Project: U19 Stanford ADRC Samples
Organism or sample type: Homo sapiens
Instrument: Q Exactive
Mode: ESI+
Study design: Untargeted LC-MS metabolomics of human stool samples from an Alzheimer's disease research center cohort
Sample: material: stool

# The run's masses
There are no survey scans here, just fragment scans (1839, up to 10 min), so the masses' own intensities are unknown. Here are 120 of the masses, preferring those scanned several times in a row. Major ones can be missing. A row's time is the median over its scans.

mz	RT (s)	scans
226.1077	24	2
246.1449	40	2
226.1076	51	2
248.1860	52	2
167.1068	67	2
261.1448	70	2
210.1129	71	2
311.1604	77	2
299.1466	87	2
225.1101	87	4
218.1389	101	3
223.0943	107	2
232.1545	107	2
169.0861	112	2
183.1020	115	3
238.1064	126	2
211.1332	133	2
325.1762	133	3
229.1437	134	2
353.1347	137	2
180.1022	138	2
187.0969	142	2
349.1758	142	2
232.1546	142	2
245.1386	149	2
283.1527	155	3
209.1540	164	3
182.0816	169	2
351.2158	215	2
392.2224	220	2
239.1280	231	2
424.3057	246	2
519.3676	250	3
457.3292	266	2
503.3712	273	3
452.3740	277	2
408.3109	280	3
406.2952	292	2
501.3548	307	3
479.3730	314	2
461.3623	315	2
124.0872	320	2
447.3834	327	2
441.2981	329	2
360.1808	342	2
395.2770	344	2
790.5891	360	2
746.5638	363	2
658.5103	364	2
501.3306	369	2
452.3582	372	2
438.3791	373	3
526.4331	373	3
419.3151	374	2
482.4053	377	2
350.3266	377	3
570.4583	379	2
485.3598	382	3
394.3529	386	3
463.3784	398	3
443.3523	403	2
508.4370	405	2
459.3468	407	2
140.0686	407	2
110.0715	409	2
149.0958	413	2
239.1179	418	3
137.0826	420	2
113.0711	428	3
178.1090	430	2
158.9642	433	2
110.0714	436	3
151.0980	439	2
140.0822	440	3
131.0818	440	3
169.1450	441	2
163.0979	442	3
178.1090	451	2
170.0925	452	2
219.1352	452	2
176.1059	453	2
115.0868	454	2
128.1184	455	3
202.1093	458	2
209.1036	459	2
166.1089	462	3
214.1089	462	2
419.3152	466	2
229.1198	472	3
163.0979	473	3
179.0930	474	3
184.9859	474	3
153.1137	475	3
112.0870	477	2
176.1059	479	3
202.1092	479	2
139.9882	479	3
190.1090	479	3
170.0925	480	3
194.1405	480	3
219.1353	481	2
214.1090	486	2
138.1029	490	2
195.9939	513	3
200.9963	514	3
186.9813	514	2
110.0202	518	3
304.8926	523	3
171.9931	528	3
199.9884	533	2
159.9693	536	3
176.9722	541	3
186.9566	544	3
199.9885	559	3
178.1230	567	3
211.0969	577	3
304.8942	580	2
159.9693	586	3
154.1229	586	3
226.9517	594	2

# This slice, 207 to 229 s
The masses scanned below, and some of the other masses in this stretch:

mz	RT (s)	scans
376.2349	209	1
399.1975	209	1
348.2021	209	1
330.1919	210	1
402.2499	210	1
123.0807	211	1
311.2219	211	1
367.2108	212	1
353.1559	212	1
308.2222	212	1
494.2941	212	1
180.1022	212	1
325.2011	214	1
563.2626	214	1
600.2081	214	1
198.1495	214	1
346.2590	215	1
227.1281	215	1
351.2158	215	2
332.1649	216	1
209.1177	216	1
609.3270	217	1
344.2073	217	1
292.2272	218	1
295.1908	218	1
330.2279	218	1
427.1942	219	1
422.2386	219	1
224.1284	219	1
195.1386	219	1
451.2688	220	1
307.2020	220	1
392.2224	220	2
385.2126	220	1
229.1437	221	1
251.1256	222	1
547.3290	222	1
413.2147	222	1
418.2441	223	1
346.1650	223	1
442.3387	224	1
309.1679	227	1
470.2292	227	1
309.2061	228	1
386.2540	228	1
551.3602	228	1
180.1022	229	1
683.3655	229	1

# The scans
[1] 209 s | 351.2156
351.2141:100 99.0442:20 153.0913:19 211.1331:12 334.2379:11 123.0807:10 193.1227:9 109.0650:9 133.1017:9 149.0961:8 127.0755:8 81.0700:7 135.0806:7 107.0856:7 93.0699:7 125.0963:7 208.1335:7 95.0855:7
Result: Likely formula C18H32O5 ([M+Na]+, ion C18H32NaO5+).
Fragment ions: 351.2141 precursor; 211.1331 C12H19O3+; 193.1227 C12H17O2+; 153.0913 C9H13O2+; 149.0961 C10H13O+; 135.0806 C9H11O+; 133.1017 C10H13+; 127.0755 C7H11O2+; 125.0963 C8H13O+; 123.0807 C8H11O+; 109.0650 C7H9O+; 107.0856 C8H11+; 99.0442 C5H7O2+; 95.0855 C7H11+; 93.0699 C7H9+; 81.0700 C6H9+

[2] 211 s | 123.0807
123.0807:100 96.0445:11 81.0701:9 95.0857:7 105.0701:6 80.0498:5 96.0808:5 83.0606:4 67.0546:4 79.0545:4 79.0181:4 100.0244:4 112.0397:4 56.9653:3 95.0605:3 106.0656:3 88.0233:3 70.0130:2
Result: Likely formula C8H10O ([M+H]+, ion C8H11O+).

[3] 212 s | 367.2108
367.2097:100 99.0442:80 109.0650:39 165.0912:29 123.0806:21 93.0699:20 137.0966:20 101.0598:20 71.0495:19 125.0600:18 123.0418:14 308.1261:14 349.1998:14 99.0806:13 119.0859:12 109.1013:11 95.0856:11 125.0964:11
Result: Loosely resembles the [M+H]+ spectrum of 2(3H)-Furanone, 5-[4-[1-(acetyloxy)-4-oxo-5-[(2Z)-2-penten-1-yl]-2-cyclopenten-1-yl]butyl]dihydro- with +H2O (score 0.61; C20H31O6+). Candidate ion formulas, none certain: C20H31O6+, score 0.77. Assuming C20H31O6+: peaks explained: 165.0912 C10H13O2+, 137.0966 C9H13O+, 125.0964 C8H13O+, 125.0600 C7H9O2+, 123.0806 C8H11O+, 119.0859 C9H11+, 109.1013 C8H13+, 109.0650 C7H9O+, 101.0598 C5H9O2+, 99.0806 C6H11O+, 99.0442 C5H7O2+, 95.0856 C7H11+, 93.0699 C7H9+, 71.0495 C4H7O+. Neutral losses: H2O to 349.1998.

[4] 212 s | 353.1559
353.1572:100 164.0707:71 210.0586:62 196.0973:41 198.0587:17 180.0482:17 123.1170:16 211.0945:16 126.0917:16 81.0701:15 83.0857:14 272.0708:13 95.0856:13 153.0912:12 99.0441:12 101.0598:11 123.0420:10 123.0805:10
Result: Ion formula probably C16H26NaO7+. Another ion of the same compound would help confirm this.

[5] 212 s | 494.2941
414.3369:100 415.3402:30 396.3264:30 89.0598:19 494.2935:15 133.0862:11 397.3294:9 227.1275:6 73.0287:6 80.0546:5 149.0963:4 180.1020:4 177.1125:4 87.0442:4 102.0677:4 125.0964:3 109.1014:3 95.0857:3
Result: Likely formula C27H43NO5S ([M+H]+, ion C27H44NO5S+).
Fragment ions: 494.2935 precursor; 414.3369 C27H44NO2+; 396.3264 C27H42NO+; 227.1275 C12H19O4+; 180.1020 C10H14NO2+; 149.0963 C10H13O+; 73.0287 C3H5O2+

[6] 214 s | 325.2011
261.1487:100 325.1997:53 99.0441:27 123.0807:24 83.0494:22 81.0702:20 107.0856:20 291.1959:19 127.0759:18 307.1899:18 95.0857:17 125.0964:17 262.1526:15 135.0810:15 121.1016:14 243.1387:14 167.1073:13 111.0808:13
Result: Ion formula probably C18H29O5+.
Fragment ions: 325.1997 precursor; 307.1899 C18H27O4+; 261.1487 C16H21O3+; 243.1387 C16H19O2+; 167.1073 C10H15O2+; 135.0810 C9H11O+; 127.0759 C7H11O2+; 125.0964 C8H13O+; 123.0807 C8H11O+; 121.1016 C9H13+; 111.0808 C7H11O+; 107.0856 C8H11+; 99.0441 C5H7O2+; 95.0857 C7H11+; 83.0494 C5H7O+; 81.0702 C6H9+

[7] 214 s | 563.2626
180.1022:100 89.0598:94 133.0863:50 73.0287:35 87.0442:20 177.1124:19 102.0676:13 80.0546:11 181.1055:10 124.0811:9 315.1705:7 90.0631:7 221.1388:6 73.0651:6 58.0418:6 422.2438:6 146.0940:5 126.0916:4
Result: By mass alone: 133.0863 C6H13O3+, 89.0598 C4H9O2+, 87.0442 C4H7O2+, 73.0651 C4H9O+, 73.0287 C3H5O2+. Often a marker: 133.0863 (polyethylene glycol unit), 89.0598 (polyethylene glycol unit); isomers are possible.

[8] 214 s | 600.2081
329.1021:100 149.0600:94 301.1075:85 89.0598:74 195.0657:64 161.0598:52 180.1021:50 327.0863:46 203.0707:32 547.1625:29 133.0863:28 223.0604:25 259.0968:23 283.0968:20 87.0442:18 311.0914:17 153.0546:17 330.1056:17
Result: Ion formula probably C30H34NO12+.
Fragment ions: 547.1625 C30H27O10+; 329.1021 C18H17O6+; 327.0863 C18H15O6+; 311.0914 C18H15O5+; 301.1075 C17H17O5+; 283.0968 C17H15O4+; 259.0968 C15H15O4+; 223.0604 C11H11O5+; 203.0707 C12H11O3+; 195.0657 C10H11O4+; 180.1021 C10H14NO2+; 161.0598 C10H9O2+; 153.0546 C8H9O3+; 149.0600 C9H9O2+; 133.0863 C6H13O3+; 89.0598 C4H9O2+; 87.0442 C4H7O2+

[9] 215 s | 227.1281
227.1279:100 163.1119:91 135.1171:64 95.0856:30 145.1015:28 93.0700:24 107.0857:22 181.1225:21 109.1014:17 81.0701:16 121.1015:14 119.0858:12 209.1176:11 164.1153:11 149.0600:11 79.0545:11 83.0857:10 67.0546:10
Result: Ion formula C12H19O4+; adduct and structure open.
Fragment ions: 227.1279 precursor; 209.1176 C12H17O3+; 181.1225 C11H17O2+; 163.1119 C11H15O+; 149.0600 C9H9O2+; 145.1015 C11H13+; 135.1171 C10H15+; 121.1015 C9H13+; 119.0858 C9H11+; 109.1014 C8H13+; 107.0857 C8H11+; 95.0856 C7H11+; 93.0700 C7H9+; 83.0857 C6H11+; 81.0701 C6H9+; 79.0545 C6H7+; 67.0546 C5H7+

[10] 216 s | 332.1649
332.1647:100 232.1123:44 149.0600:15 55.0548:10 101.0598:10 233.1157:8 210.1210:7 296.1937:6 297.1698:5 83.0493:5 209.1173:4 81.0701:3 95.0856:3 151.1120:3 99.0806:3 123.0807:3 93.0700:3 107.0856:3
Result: Candidate ion formulas, none certain: C22H22NO2+, score 0.48. By mass alone: 151.1120 C10H15O+, 123.0807 C8H11O+, 107.0856 C8H11+, 101.0598 C5H9O2+, 99.0806 C6H11O+, 95.0856 C7H11+, 93.0700 C7H9+, 83.0493 C5H7O+, 81.0701 C6H9+, 55.0548 C4H7+.

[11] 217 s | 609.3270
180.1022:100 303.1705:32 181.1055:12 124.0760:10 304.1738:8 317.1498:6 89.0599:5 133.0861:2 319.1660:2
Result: Ion formula probably C33H45N4O7+.
Fragment ions: 317.1498 C17H21N2O4+; 303.1705 C17H23N2O3+; 180.1022 C10H14NO2+; 124.0760 C7H10NO+

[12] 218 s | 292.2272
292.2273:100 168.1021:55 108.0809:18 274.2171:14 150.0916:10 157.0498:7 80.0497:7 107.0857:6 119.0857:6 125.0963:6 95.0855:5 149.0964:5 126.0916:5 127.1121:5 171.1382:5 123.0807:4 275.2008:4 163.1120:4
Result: Ion formula C18H30NO2+; adduct and structure open.
Fragment ions: 292.2273 precursor; 275.2008 C18H27O2+; 274.2171 C18H28NO+; 171.1382 C10H19O2+; 168.1021 C9H14NO2+; 163.1120 C11H15O+; 150.0916 C9H12NO+; 149.0964 C10H13O+; 127.1121 C8H15O+; 126.0916 C7H12NO+; 125.0963 C8H13O+; 123.0807 C8H11O+; 119.0857 C9H11+; 108.0809 C7H10N+; 107.0857 C8H11+; 95.0855 C7H11+; 80.0497 C5H6N+

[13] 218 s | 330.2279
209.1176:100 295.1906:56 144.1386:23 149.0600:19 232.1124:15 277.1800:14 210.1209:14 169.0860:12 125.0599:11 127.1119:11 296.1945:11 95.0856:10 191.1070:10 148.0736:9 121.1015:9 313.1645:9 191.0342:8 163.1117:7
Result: Ion formula C17H32NO5+; adduct and structure open.
Fragment ions: 295.1906 C17H27O4+; 277.1800 C17H25O3+; 169.0860 C9H13O3+; 163.1117 C11H15O+; 149.0600 C9H9O2+; 127.1119 C8H15O+; 125.0599 C7H9O2+; 121.1015 C9H13+; 95.0856 C7H11+

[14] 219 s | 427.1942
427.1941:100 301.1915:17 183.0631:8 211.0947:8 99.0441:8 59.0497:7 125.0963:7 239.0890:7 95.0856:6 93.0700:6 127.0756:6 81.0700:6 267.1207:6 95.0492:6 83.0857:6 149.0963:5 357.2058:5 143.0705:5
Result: Likely formula C19H32O9 ([M+Na]+, ion C19H32NaO9+).
Fragment ions: 427.1941 precursor; 267.1207 C12H20NaO5+; 239.0890 C10H16NaO5+; 211.0947 C9H16NaO4+; 183.0631 C7H12NaO4+; 149.0963 C10H13O+; 143.0705 C7H11O3+; 127.0756 C7H11O2+; 125.0963 C8H13O+; 99.0441 C5H7O2+; 95.0856 C7H11+; 95.0492 C6H7O+; 93.0700 C7H9+; 83.0857 C6H11+; 81.0700 C6H9+; 59.0497 C3H7O+

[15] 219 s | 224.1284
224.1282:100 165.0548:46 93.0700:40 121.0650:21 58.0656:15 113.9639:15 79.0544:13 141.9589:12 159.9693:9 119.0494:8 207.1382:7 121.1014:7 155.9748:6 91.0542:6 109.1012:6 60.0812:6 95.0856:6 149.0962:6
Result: Ion formula C12H18NO3+; adduct and structure open.
Fragment ions: 224.1282 precursor; 165.0548 C9H9O3+; 149.0962 C10H13O+; 121.1014 C9H13+; 121.0650 C8H9O+; 119.0494 C8H7O+; 109.1012 C8H13+; 95.0856 C7H11+; 93.0700 C7H9+; 91.0542 C7H7+; 79.0544 C6H7+; 60.0812 C3H10N+; 58.0656 C3H8N+

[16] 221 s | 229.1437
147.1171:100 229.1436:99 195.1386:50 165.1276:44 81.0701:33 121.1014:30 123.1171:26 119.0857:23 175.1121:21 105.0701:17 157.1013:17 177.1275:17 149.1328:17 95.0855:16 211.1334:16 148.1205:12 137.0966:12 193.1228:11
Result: [M+H]+ of C12H20O4. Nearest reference: FA 12:2;O2; the fit is partial. Only the carbons, unsaturation and extra oxygens of the chain are known.
Fragment ions: 229.1436 precursor; 193.1228 C12H17O2+; 175.1121 C12H15O+; 165.1276 C11H17O+; 157.1013 C12H13+; 147.1171 C11H15+; 123.1171 C9H15+; 121.1014 C9H13+; 119.0857 C9H11+; 105.0701 C8H9+; 95.0855 C7H11+; 81.0701 C6H9+

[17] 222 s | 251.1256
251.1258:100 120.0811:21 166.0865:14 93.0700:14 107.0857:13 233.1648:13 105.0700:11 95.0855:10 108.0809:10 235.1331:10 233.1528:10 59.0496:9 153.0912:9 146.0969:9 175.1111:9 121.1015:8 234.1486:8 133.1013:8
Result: Comes out with scan 16, and together they fit one molecule, C12H20O4, as [M+H]+ there and [M+Na]+ here. From this scan alone: By mass alone: 146.0969 C10H12N+, 121.1015 C9H13+, 120.0811 C8H10N+, 108.0809 C7H10N+, 107.0857 C8H11+, 95.0855 C7H11+, 93.0700 C7H9+, 59.0496 C3H7O+. Often a marker: 120.0811 (phenylalanine immonium); isomers are possible.

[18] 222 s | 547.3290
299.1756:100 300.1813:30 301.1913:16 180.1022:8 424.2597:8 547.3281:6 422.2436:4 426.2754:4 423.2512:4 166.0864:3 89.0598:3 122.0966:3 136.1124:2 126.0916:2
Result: Likely formula C32H42N4O4 ([M+H]+, ion C32H43N4O4+).
Fragment ions: 547.3281 precursor; 426.2754 C25H36N3O3+; 424.2597 C25H34N3O3+; 422.2436 C25H32N3O3+; 301.1913 C18H25N2O2+; 299.1756 C18H23N2O2+; 180.1022 C10H14NO2+

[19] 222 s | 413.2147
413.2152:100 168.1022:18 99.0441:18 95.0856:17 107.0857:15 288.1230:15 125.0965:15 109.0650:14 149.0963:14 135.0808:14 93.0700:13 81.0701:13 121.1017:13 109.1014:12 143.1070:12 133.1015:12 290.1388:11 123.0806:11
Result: Likely formula C19H34O8 ([M+Na]+, ion C19H34NaO8+). A better scan would help confirm this.
Fragment ions: 413.2152 precursor; 149.0963 C10H13O+; 143.1070 C8H15O2+; 135.0808 C9H11O+; 133.1015 C10H13+; 125.0965 C8H13O+; 123.0806 C8H11O+; 121.1017 C9H13+; 109.1014 C8H13+; 109.0650 C7H9O+; 107.0857 C8H11+; 99.0441 C5H7O2+; 95.0856 C7H11+; 93.0700 C7H9+; 81.0701 C6H9+

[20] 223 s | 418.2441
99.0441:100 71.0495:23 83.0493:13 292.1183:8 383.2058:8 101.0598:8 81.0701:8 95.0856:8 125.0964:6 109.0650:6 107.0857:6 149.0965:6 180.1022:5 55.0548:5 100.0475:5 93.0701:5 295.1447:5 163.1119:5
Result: Likely formula C20H32O8 ([M+NH4]+, ion C20H36NO8+).
Fragment ions: 383.2058 C20H31O7+; 180.1022 C10H14NO2+; 163.1119 C11H15O+; 149.0965 C10H13O+; 125.0964 C8H13O+; 109.0650 C7H9O+; 107.0857 C8H11+; 101.0598 C5H9O2+; 99.0441 C5H7O2+; 95.0856 C7H11+; 93.0701 C7H9+; 83.0493 C5H7O+; 81.0701 C6H9+; 71.0495 C4H7O+; 55.0548 C4H7+

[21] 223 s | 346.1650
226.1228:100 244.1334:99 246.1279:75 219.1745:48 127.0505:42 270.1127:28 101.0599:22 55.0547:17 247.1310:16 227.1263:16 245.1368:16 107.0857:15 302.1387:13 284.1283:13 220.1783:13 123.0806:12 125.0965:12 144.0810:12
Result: Ion formula probably C19H24NO5+.
Fragment ions: 302.1387 C17H20NO4+; 284.1283 C17H18NO3+; 270.1127 C16H16NO3+; 246.1279 C18H16N+; 244.1334 C15H18NO2+; 226.1228 C15H16NO+; 144.0810 C10H10N+; 125.0965 C8H13O+; 123.0806 C8H11O+; 107.0857 C8H11+; 101.0599 C5H9O2+; 55.0547 C4H7+
Possible structures for C19H23NO5 [M+H]+ (probability): COc1ccc(-n2c(C)c(COC(C)=O)c(COC(C)=O)c2C)cc1 0.06; CC1=CC2(C)OC1CC2(C#N)OC(=O)C12CCC(C)(C(=O)O1)C2(C)C 0.06; not listed 0.88

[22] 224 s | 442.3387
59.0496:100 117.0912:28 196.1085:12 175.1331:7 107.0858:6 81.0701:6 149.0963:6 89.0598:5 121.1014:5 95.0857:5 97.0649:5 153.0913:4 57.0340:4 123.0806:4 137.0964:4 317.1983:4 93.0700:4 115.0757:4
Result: [M+NH4]+ of C21H44O8; best candidate, uncertain: PPG (7), CC(O)COC(C)COC(C)COC(C)COC(C)COC(C)COC(C)CO.
Fragment ions: 175.1331 C9H19O3+; 153.0913 C9H13O2+; 149.0963 C10H13O+; 137.0964 C9H13O+; 123.0806 C8H11O+; 121.1014 C9H13+; 117.0912 C6H13O2+; 115.0757 C6H11O2+; 107.0858 C8H11+; 97.0649 C6H9O+; 95.0857 C7H11+; 93.0700 C7H9+; 89.0598 C4H9O2+; 81.0701 C6H9+; 59.0496 C3H7O+; 57.0340 C3H5O+
Possible structures for C21H44O8 [M+NH4]+ (probability): PPG (7), CC(O)COC(C)COC(C)COC(C)COC(C)COC(C)COC(C)CO 0.68; CC(O)COCC(C)OCC(C)OCC(C)OCC(C)OCC(C)OCC(C)O 0.05; not listed 0.27

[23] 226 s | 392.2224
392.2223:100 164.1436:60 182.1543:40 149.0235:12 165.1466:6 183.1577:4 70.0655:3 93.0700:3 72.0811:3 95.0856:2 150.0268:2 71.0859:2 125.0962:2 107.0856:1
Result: Level 2: Trospium | C25H30NO3 | [M]+ | O=C(OC1CC2CCC(C1)[N+]21CCCC1)C(O)(c1ccccc1)c1ccccc1.
Fragment ions: 392.2223 precursor; 182.1543 C11H20NO+; 164.1436 C11H18N+; 149.0235 C8H5O3+; 95.0856 C7H11+; 93.0700 C7H9+; 72.0811 C4H10N+; 70.0655 C4H8N+ pyrrolinium (proline/pyrrolidine immonium)

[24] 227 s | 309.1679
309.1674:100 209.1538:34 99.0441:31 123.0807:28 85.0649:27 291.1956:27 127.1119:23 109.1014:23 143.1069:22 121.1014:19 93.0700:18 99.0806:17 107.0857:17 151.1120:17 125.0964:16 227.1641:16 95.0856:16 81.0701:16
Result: Likely formula C15H26O5 ([M+Na]+, ion C15H26NaO5+).
Fragment ions: 309.1674 precursor; 227.1641 C13H23O3+; 209.1538 C13H21O2+; 151.1120 C10H15O+; 143.1069 C8H15O2+; 127.1119 C8H15O+; 125.0964 C8H13O+; 123.0807 C8H11O+; 121.1014 C9H13+; 109.1014 C8H13+; 107.0857 C8H11+; 99.0806 C6H11O+; 99.0441 C5H7O2+; 95.0856 C7H11+; 93.0700 C7H9+; 85.0649 C5H9O+; 81.0701 C6H9+

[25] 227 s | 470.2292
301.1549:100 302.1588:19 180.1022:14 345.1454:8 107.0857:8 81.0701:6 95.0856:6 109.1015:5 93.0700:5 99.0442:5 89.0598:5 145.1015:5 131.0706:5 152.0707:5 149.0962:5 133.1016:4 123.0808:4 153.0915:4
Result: Candidate ion formulas, none certain: C25H32N3O6+, score 0.55. Top candidate: [M+H]+ of C25H31N3O6. Assuming C25H32N3O6+: assigned product ions: 345.1454 C18H21N2O5+, 301.1549 C17H21N2O3+, 180.1022 C10H14NO2+, 152.0707 C8H10NO2+, 149.0962 C10H13O+, 145.1015 C11H13+, 133.1016 C10H13+, 131.0706 C6H11O3+, 109.1015 C8H13+, 107.0857 C8H11+, 99.0442 C5H7O2+, 95.0856 C7H11+, 93.0700 C7H9+, 81.0701 C6H9+.

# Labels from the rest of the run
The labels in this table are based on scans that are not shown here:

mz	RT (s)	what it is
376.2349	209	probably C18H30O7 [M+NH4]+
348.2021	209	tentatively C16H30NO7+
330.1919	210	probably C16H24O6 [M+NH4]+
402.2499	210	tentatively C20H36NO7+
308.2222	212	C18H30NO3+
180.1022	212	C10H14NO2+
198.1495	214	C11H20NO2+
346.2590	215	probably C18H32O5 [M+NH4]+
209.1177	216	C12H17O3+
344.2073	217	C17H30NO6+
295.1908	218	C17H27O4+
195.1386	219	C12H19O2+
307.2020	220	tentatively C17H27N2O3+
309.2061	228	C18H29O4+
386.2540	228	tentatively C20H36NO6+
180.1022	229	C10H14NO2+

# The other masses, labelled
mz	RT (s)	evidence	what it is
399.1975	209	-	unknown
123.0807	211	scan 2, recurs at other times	probably C8H10O [M+H]+ (perhaps background, or a peak's tail)
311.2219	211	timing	probably [M+H-H2O]+ of the molecule that gives 346.2590 (C18H32O5)
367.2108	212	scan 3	unknown
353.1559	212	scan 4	tentatively C16H26NaO7+
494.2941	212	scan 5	probably C27H43NO5S [M+H]+
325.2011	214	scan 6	tentatively C18H29O5+
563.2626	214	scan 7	unknown
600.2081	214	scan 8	tentatively C30H34NO12+
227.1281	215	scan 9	C12H19O4+
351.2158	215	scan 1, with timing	probably [M+Na]+ of the molecule that gives 346.2590 (C18H32O5)
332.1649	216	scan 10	unknown
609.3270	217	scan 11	tentatively C33H45N4O7+
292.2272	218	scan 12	C18H30NO2+
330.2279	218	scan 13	C17H32NO5+
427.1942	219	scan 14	probably C19H32O9 [M+Na]+
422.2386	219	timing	probably [M+NH4]+ of the molecule that gives 427.1942 (C19H32O9)
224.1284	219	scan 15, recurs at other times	C12H18NO3+ (perhaps background, or a peak's tail)
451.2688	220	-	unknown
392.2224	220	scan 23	putatively Trospium, C25H30NO3 [M]+
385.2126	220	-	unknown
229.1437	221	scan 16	tentatively FA 12:2;O2 or an isomer, C12H20O4 [M+H]+
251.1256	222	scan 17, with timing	probably [M+Na]+ of the molecule that gives 229.1437 (tentatively FA 12:2;O2 or an isomer)
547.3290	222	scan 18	probably C32H42N4O4 [M+H]+
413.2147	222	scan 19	probably C19H34O8 [M+Na]+
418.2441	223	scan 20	probably C20H32O8 [M+NH4]+
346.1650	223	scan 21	tentatively C19H24NO5+
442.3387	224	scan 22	tentatively PPG (7), C21H44O8 [M+NH4]+, usually a lab contaminant
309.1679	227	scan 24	probably C15H26O5 [M+Na]+
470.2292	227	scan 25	unknown
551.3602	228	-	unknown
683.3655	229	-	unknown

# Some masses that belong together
- At 215 s, 3 masses probably come from one molecule, C18H32O5: 346.2590 [M+NH4]+, 351.2158 [M+Na]+ and 311.2219 [M+H-H2O]+.
- At 219 s, 2 masses probably come from one molecule, C19H32O9: 427.1942 [M+Na]+ and 422.2386 [M+NH4]+.
- At 221 s, 2 masses probably come from one molecule, tentatively FA 12:2;O2 or an isomer (C12H20O4): 229.1437 [M+H]+ and 251.1256 [M+Na]+.